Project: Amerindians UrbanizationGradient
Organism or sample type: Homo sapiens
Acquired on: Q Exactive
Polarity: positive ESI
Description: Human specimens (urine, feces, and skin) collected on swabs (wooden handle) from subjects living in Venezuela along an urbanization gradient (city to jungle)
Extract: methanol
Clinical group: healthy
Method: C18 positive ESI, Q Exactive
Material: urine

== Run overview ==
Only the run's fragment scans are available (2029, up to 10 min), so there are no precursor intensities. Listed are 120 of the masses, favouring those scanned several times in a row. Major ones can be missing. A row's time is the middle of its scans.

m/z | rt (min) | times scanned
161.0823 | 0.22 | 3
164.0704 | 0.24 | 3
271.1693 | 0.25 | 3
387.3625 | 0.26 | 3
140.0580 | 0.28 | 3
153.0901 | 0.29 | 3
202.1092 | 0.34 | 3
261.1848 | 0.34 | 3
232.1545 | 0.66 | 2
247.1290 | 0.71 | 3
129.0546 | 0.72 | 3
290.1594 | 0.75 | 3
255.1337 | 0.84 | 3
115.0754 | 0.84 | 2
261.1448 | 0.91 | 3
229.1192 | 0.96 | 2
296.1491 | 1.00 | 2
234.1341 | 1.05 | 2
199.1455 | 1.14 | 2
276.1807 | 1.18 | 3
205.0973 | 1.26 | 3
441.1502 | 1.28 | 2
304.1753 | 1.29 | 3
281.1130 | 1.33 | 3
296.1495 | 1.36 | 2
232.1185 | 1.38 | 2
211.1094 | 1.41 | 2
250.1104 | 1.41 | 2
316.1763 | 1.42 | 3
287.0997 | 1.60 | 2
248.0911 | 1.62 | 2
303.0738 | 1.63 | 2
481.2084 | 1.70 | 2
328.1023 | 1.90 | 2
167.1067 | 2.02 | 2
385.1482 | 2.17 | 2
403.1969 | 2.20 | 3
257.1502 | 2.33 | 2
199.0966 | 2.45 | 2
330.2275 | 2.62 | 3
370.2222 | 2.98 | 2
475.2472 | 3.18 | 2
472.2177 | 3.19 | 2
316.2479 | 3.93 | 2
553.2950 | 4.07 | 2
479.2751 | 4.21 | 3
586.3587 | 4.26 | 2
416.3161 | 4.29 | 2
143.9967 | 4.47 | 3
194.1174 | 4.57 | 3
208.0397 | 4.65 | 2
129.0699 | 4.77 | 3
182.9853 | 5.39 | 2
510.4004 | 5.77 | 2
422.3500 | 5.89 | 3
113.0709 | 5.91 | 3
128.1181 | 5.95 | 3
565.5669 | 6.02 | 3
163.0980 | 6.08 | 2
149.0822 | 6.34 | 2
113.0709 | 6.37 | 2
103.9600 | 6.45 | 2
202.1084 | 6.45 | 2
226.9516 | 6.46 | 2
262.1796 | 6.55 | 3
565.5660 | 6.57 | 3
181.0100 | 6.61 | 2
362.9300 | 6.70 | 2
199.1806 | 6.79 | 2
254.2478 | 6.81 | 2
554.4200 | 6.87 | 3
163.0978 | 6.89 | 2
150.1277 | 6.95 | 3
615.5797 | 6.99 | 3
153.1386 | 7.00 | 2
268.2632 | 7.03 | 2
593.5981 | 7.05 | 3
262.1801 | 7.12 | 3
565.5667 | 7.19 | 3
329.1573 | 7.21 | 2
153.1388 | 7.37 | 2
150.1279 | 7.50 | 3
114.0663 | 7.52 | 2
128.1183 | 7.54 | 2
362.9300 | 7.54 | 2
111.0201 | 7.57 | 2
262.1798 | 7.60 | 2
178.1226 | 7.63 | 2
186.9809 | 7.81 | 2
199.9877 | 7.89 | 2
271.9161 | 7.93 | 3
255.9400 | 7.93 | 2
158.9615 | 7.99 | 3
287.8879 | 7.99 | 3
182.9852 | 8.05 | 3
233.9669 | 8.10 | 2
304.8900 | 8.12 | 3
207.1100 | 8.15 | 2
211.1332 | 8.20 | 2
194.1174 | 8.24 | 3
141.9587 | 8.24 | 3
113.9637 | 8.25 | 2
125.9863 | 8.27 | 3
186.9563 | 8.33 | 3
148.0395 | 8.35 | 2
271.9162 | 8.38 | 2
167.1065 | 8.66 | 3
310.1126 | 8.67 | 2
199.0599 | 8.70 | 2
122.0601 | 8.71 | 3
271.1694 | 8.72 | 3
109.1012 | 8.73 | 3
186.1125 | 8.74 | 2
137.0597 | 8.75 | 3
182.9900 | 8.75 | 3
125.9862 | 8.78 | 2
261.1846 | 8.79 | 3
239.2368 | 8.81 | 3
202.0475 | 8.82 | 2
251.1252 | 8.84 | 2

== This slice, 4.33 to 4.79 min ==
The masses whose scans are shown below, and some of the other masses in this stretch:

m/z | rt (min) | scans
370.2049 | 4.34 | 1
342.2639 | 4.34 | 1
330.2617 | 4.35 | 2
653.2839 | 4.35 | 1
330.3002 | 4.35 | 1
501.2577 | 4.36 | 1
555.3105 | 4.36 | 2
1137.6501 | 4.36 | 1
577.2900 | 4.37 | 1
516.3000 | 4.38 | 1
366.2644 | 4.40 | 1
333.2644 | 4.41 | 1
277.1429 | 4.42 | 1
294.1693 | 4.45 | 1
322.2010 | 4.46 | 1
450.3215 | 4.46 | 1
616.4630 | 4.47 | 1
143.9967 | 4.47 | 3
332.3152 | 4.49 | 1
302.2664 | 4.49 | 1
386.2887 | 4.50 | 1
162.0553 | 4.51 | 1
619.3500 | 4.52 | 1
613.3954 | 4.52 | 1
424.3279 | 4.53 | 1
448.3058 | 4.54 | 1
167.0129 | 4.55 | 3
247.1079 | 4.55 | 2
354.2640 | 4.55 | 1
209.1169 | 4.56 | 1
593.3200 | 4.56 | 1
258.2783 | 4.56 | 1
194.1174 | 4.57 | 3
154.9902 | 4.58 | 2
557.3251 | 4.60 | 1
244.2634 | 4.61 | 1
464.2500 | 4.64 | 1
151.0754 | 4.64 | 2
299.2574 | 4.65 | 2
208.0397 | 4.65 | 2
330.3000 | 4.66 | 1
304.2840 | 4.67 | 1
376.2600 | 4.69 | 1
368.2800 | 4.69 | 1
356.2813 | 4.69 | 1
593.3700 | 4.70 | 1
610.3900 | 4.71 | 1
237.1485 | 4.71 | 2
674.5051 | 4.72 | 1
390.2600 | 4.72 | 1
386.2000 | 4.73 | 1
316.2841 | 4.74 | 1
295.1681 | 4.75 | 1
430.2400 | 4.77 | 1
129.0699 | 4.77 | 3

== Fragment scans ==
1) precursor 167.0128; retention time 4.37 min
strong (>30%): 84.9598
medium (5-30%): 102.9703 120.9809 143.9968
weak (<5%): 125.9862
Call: Reads as inorganic or metal-containing ion.

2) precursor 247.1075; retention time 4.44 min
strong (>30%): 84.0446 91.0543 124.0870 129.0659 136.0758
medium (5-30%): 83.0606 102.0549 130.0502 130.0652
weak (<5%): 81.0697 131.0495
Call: [M+H]+ of C13H14N2O3, probably Antineoplaston A10, O=C1CCC(NC(=O)Cc2ccccc2)C(=O)N1. Likely class: Carboxylic acids and derivatives.
Fragment ions:
  136.0758 C8H10NO+ (piece *NC(=O)Cc1ccccc1)
  131.0495 C9H7O+
  130.0652 C9H8N+
  130.0502 C5H8NO3+
  129.0659 C5H9N2O2+ (piece *NC1CCC(=O)NC1=O)
  102.0549 C4H8NO2+
  91.0543 C7H7+ benzyl/tropylium
  84.0446 C4H6NO+
  83.0606 C4H7N2+
Ranked candidates:
  Antineoplaston A10, O=C1CCC(NC(=O)Cc2ccccc2)C(=O)N1 as [M+H]+ 78%
  Phenylacetylglutamine, NC(=O)CCC(NC(=O)Cc1ccccc1)C(=O)O as [M+H-H2O]+ 14%
  none of these 8%

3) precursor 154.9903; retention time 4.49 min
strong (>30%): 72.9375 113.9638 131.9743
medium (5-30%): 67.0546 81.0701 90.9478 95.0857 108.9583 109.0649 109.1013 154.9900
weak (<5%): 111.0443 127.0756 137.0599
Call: Reads as inorganic or metal-containing ion.

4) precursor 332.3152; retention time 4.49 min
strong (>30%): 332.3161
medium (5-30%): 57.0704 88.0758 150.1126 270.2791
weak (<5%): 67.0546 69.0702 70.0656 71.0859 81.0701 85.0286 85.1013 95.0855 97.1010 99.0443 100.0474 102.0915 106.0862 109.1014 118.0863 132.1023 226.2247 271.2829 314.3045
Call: Likely formula C19H41NO3 ([M+H]+, ion C19H42NO3+).
Fragment ions:
  332.3161 precursor
  314.3045 C19H40NO2+ (loss of H2O)
  270.2791 C17H36NO+ (loss of C2H6O2)
  150.1126 C6H16NO3+
  118.0863 C5H12NO2+
  106.0862 C4H12NO2+
  102.0915 C5H12NO+
  99.0443 C5H7O2+
  95.0855 C7H11+
  88.0758 C4H10NO+
  85.1013 C6H13+
  85.0286 C4H5O2+
  81.0701 C6H9+
  71.0859 C5H11+
  70.0656 C4H8N+
  69.0702 C5H9+
  67.0546 C5H7+
  57.0704 C4H9+
Ranked candidates for C19H41NO3 [M+H]+:
  CCCCCCCCCCCCCN(CCO)CCOCCO (in silico) 18%
  none of these 82%

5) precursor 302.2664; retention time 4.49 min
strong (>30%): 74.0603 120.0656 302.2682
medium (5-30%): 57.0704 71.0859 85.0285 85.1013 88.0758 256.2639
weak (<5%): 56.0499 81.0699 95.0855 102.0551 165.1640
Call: Small ions: 102.0551 C4H8NO2+, 95.0855 C7H11+, 88.0758 C4H10NO+, 85.1013 C6H13+, 85.0285 C4H5O2+, 81.0699 C6H9+, 74.0603 C3H8NO+, 71.0859 C5H11+, 57.0704 C4H9+, 56.0499 C3H6N+.

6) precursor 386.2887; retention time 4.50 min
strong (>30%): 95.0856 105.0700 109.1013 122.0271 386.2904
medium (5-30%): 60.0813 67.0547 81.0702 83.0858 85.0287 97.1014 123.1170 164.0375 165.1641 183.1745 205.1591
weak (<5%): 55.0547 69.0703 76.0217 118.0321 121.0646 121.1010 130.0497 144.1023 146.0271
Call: Tentatively the lipid CAR 14:1;O (C21H39NO5, [M+H]+).
Fragment ions:
  386.2904 precursor
  205.1591 C14H21O+
  183.1745 C12H23O+
  165.1641 C12H21+
  123.1170 C9H15+
  109.1013 C8H13+
  105.0700 C8H9+
  97.1014 C7H13+
  95.0856 C7H11+
  85.0287 C4H5O2+
  83.0858 C6H11+
  81.0702 C6H9+
  67.0547 C5H7+
  60.0813 C3H10N+

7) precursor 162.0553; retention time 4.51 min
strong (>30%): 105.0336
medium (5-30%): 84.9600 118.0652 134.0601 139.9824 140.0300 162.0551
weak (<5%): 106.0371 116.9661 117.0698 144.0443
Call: The ion is C9H8NO2+.
Fragment ions:
  162.0551 precursor
  134.0601 C8H8NO+ (loss of CO)
  118.0652 C8H8N+ (loss of CO2)
  105.0336 C7H5O+ (loss of C2H3NO)
Ranked candidates:
  2-phenyloxazol-5(4H)-one, O=C1CN=C(c2ccccc2)O1 as [M+H]+ 14%
  Hippuric acid, O=C(O)CNC(=O)c1ccccc1 as [M+H-H2O]+ 5%
  none of these 81%

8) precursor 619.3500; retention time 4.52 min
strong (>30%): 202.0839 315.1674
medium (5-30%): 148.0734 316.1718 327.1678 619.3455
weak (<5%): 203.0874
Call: [M+Na]+ of C33H48N4O6, probably Stercobilinogen, CCC1C(=O)NC(Cc2[nH]c(Cc3[nH]c(CC4NC(=O)C(C)C4CC)c(C)c3CCC(=O)O)c(CCC(=O)O)c2C)C1C.
Fragment ions:
  619.3455 precursor
  202.0839 C10H13NNaO2+
  148.0734 C7H11NNaO+
Ranked candidates for C33H48N4O6 [M+Na]+:
  Stercobilinogen, CCC1C(=O)NC(Cc2[nH]c(Cc3[nH]c(CC4NC(=O)C(C)C4CC)c(C)c3CCC(=O)O)c(CCC(=O)O)c2C)C1C 77%
  none of these 23%

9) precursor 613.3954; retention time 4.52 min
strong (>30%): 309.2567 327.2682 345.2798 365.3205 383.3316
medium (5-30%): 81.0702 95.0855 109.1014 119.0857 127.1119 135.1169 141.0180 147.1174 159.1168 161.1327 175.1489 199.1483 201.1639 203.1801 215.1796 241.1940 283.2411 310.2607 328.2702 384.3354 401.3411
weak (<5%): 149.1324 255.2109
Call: Likely formula C33H56O10 ([M+H]+, ion C33H57O10+). Likely class: Steroids and steroid derivatives.
Fragment ions:
  401.3411 C27H45O2+
  383.3316 C27H43O+
  345.2798 C23H37O2+
  327.2682 C23H35O+
  309.2567 C23H33+
  283.2411 C21H31+
  255.2109 C19H27+
  215.1796 C16H23+
  203.1801 C15H23+
  201.1639 C15H21+
  199.1483 C15H19+
  175.1489 C13H19+
  161.1327 C12H17+
  159.1168 C12H15+
  149.1324 C11H17+
  147.1174 C11H15+
  141.0180 C6H5O4+
  135.1169 C10H15+
  127.1119 C8H15O+
  119.0857 C9H11+
  109.1014 C8H13+
  95.0855 C7H11+
  81.0702 C6H9+

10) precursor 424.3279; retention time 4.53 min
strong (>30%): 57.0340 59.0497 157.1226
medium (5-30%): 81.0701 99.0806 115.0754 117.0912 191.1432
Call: [M+NH4]+ of C21H42O7; best candidate, uncertain: C=CCOCC(C)OCC(C)OCC(C)OCC(C)OCC(C)OCC(C)O. Likely class: Organooxygen compounds.
Fragment ions:
  191.1432 C13H19O+
  157.1226 C9H17O2+
  117.0912 C6H13O2+
  115.0754 C6H11O2+
  99.0806 C6H11O+
  81.0701 C6H9+
  59.0497 C3H7O+
  57.0340 C3H5O+
Ranked candidates for C21H42O7 [M+NH4]+:
  C=CCOCC(C)OCC(C)OCC(C)OCC(C)OCC(C)OCC(C)O 61%
  C=CCOC(C)COC(C)COC(C)COC(C)COC(C)COC(C)CO (in silico) 3%
  none of these 36%

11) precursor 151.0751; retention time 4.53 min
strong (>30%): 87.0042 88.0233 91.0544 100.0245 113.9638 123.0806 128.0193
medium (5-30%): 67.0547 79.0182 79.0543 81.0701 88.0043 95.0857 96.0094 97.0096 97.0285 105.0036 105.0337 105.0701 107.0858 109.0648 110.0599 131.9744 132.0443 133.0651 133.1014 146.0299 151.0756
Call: Likely formula C9H10O2 ([M+H]+, ion C9H11O2+).

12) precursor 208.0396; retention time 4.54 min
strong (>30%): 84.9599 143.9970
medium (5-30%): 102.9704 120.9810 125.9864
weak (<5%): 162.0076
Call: Probably not a sample metabolite as such: calcium adduct ion, CaC7H10N3O2+.

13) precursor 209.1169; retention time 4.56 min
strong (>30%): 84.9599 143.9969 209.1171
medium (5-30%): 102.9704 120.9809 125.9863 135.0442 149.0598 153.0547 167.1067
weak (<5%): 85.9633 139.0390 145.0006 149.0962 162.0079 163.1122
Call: The ion is C12H17O3+. A better scan would help confirm this. Much of the strong signal is not assigned to this ion.

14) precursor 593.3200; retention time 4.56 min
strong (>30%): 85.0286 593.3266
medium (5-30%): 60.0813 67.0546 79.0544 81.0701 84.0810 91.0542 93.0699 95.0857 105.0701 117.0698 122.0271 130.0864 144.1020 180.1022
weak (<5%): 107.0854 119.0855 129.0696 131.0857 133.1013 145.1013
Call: Small ions: 144.1020 C7H14NO2+, 130.0864 C6H12NO2+, 117.0698 C9H9+, 105.0701 C8H9+, 95.0857 C7H11+, 93.0699 C7H9+, 91.0542 C7H7+, 85.0286 C4H5O2+, 84.0810 C5H10N+, 81.0701 C6H9+, 79.0544 C6H7+, 67.0546 C5H7+, 60.0813 C3H10N+. Possible markers: 85.0286 (the acylcarnitine marker).

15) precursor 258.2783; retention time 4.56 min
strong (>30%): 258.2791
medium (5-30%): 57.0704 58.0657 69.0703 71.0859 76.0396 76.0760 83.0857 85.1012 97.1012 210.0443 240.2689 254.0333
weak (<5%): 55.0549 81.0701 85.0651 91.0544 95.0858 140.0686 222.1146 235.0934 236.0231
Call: Tentative composition C16H36NO+.
Fragment ions:
  258.2791 precursor
  240.2689 C16H34N+ (loss of H2O)
  97.1012 C7H13+
  95.0858 C7H11+
  85.1012 C6H13+
  85.0651 C5H9O+
  83.0857 C6H11+
  81.0701 C6H9+
  76.0760 C3H10NO+
  71.0859 C5H11+
  69.0703 C5H9+
  58.0657 C3H8N+
  57.0704 C4H9+
  55.0549 C4H7+
Ranked candidates for C16H35NO [M+H]+:
  1-(methylamino)pentadecan-2-ol, CCCCCCCCCCCCCC(O)CNC 4%
  2-aminohexadecan-1-ol, CCCCCCCCCCCCCCC(N)CO 4%
  1-(methylamino)pentadecan-3-ol, CCCCCCCCCCCCC(O)CCNC 3%
  none of these 89%

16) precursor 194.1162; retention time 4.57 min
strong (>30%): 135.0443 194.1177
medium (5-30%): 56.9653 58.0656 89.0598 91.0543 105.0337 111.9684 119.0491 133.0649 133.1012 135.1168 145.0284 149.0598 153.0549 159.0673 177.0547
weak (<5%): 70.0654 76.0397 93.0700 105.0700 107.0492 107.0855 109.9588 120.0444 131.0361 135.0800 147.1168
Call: Tentative composition C11H16NO2+.
Fragment ions:
  194.1177 precursor
  149.0598 C9H9O2+ (loss of C2H7N)
  135.1168 C10H15+ (loss of CHNO2)
  135.0800 C9H11O+ (loss of C2H5NO)
  135.0443 C8H7O2+ (loss of C3H9N)
  133.1012 C10H13+ (loss of CH3NO2)
  133.0649 C9H9O+ (loss of C2H7NO)
  120.0444 C7H6NO+ (loss of C4H10O)
  119.0491 C8H7O+ (loss of C3H9NO)
  107.0855 C8H11+ (loss of C3H5NO2)
  107.0492 C7H7O+ (loss of C4H9NO)
  105.0700 C8H9+ (loss of C3H7NO2)
  105.0337 C7H5O+ (loss of C4H11NO)
  93.0700 C7H9+
  91.0543 C7H7+
  76.0397 C2H6NO2+
  70.0654 C4H8N+
  58.0656 C3H8N+

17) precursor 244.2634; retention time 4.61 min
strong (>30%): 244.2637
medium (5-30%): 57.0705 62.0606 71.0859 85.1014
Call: Likely formula C15H33NO ([M+H]+, ion C15H34NO+).
Fragment ions:
  244.2637 precursor
  85.1014 C6H13+
  71.0859 C5H11+
  62.0606 C2H8NO+
  57.0705 C4H9+
Ranked candidates for C15H33NO [M+H]+:
  2-(tridecan-2-ylamino)ethanol, CCCCCCCCCCCC(C)NCCO 16%
  none of these 84%

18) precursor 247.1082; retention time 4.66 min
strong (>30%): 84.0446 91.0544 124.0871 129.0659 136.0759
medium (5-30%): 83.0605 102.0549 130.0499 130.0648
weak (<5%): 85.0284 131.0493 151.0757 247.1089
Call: [M+H]+ of C13H14N2O3, probably Antineoplaston A10, O=C1CCC(NC(=O)Cc2ccccc2)C(=O)N1. Likely class: Carboxylic acids and derivatives.
Fragment ions:
  247.1089 precursor
  136.0759 C8H10NO+ (piece *NC(=O)Cc1ccccc1)
  130.0648 C9H8N+
  130.0499 C5H8NO3+
  129.0659 C5H9N2O2+ (piece *NC1CCC(=O)NC1=O)
  102.0549 C4H8NO2+
  91.0544 C7H7+ benzyl/tropylium
  85.0284 C4H5O2+
  84.0446 C4H6NO+
  83.0605 C4H7N2+
Ranked candidates:
  Antineoplaston A10, O=C1CCC(NC(=O)Cc2ccccc2)C(=O)N1 as [M+H]+ 78%
  Phenylacetylglutamine, NC(=O)CCC(NC(=O)Cc1ccccc1)C(=O)O as [M+H-H2O]+ 14%
  none of these 8%

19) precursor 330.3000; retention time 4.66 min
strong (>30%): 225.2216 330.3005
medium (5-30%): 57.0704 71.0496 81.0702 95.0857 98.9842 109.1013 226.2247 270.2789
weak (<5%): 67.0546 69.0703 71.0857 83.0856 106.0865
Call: Tentative composition C19H40NO3+.
Fragment ions:
  330.3005 precursor
  270.2789 C17H36NO+ (loss of C2H4O2)
  225.2216 C15H29O+
  109.1013 C8H13+
  95.0857 C7H11+
  81.0702 C6H9+
  71.0857 C5H11+
  71.0496 C4H7O+
  69.0703 C5H9+
  57.0704 C4H9+

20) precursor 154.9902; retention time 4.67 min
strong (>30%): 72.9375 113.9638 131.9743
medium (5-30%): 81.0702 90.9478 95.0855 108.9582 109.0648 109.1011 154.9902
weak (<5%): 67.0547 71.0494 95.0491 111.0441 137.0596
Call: Reads as inorganic or metal-containing ion.

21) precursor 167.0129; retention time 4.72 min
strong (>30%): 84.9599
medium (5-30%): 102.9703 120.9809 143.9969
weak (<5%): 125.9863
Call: Reads as inorganic or metal-containing ion.

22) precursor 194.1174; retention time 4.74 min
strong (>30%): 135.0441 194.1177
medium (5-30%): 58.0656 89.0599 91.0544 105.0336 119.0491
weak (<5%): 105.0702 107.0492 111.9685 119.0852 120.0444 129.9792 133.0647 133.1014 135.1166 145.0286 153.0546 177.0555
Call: Tentative composition C11H16NO2+.
Fragment ions:
  194.1177 precursor
  135.1166 C10H15+ (loss of CHNO2)
  135.0441 C8H7O2+ (loss of C3H9N)
  133.1014 C10H13+ (loss of CH3NO2)
  133.0647 C9H9O+ (loss of C2H7NO)
  120.0444 C7H6NO+ (loss of C4H10O)
  119.0491 C8H7O+ (loss of C3H9NO)
  107.0492 C7H7O+ (loss of C4H9NO)
  105.0702 C8H9+ (loss of C3H7NO2)
  105.0336 C7H5O+ (loss of C4H11NO)
  91.0544 C7H7+
  58.0656 C3H8N+

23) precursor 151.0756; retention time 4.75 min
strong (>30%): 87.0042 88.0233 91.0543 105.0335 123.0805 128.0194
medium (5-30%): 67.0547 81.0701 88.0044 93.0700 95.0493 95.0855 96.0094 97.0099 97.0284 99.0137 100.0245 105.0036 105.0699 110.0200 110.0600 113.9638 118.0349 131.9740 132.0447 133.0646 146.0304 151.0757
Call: The ion is C9H11O2+. May be an in-source fragment.

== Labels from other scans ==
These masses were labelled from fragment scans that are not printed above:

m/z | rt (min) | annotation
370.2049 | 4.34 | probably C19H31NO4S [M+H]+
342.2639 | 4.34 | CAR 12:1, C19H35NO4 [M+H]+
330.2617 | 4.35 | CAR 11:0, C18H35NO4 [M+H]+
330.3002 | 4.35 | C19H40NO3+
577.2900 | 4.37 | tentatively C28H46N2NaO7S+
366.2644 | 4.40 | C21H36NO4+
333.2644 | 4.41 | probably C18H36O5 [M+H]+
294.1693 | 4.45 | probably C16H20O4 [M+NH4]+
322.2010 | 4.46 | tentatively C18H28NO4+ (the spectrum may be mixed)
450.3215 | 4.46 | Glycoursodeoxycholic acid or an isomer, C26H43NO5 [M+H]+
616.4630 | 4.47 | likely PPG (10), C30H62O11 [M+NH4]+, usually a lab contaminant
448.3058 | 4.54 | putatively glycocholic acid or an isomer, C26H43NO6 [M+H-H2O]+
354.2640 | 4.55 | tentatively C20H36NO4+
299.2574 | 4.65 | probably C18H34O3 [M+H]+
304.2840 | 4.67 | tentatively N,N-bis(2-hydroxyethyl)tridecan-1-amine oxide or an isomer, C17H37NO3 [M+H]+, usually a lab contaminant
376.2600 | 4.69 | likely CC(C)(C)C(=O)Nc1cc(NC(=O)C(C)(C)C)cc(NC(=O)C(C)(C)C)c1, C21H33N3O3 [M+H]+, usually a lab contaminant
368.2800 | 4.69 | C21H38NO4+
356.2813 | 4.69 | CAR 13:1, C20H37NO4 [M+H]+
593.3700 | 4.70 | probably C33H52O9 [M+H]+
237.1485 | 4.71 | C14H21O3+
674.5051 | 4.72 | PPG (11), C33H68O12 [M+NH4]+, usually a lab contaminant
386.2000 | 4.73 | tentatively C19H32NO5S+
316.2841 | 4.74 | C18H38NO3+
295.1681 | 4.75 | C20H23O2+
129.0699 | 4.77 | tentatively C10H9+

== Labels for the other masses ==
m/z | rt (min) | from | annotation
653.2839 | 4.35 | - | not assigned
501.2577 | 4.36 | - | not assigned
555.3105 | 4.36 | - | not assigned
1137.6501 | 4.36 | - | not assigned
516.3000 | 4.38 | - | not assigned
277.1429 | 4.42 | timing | probably [M+H]+ of the molecule that gives 294.1693 (C16H20O4)
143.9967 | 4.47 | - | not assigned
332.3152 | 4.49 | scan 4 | probably C19H41NO3 [M+H]+
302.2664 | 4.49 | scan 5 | not assigned
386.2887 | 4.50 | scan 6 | tentatively CAR 14:1;O, C21H39NO5 [M+H]+
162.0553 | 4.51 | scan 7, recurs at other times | C9H8NO2+ (perhaps background, or a peak's tail)
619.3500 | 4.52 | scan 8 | likely Stercobilinogen, C33H48N4O6 [M+Na]+
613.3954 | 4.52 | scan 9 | probably C33H56O10 [M+H]+
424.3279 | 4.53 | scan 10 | tentatively C=CCOCC(C)OCC(C)OCC(C)OCC(C)OCC(C)OCC(C)O, C21H42O7 [M+NH4]+, usually a lab contaminant
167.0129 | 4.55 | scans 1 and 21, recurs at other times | probably an inorganic or metal-containing ion (perhaps background, or a peak's tail)
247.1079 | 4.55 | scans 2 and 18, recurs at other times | likely Antineoplaston A10, C13H14N2O3 [M+H]+ (perhaps background, or a peak's tail)
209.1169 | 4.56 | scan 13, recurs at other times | probably C12H17O3+ (the spectrum may be mixed) (perhaps background, or a peak's tail)
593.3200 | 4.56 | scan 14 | not assigned
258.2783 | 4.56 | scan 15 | tentatively C16H36NO+
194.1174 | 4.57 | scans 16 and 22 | tentatively C11H16NO2+
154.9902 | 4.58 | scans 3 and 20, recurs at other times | probably an inorganic or metal-containing ion (perhaps background, or a peak's tail)
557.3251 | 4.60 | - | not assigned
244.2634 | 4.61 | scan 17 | probably C15H33NO [M+H]+
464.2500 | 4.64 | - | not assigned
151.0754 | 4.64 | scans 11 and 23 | probably C9H10O2 [M+H]+
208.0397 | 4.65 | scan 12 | probably a calcium adduct ion
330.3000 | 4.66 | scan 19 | tentatively C19H40NO3+
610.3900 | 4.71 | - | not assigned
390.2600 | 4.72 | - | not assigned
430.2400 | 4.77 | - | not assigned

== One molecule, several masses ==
- At 4.45 min, 2 masses probably come from one molecule, C16H20O4: 294.1693 [M+NH4]+ and 277.1429 [M+H]+.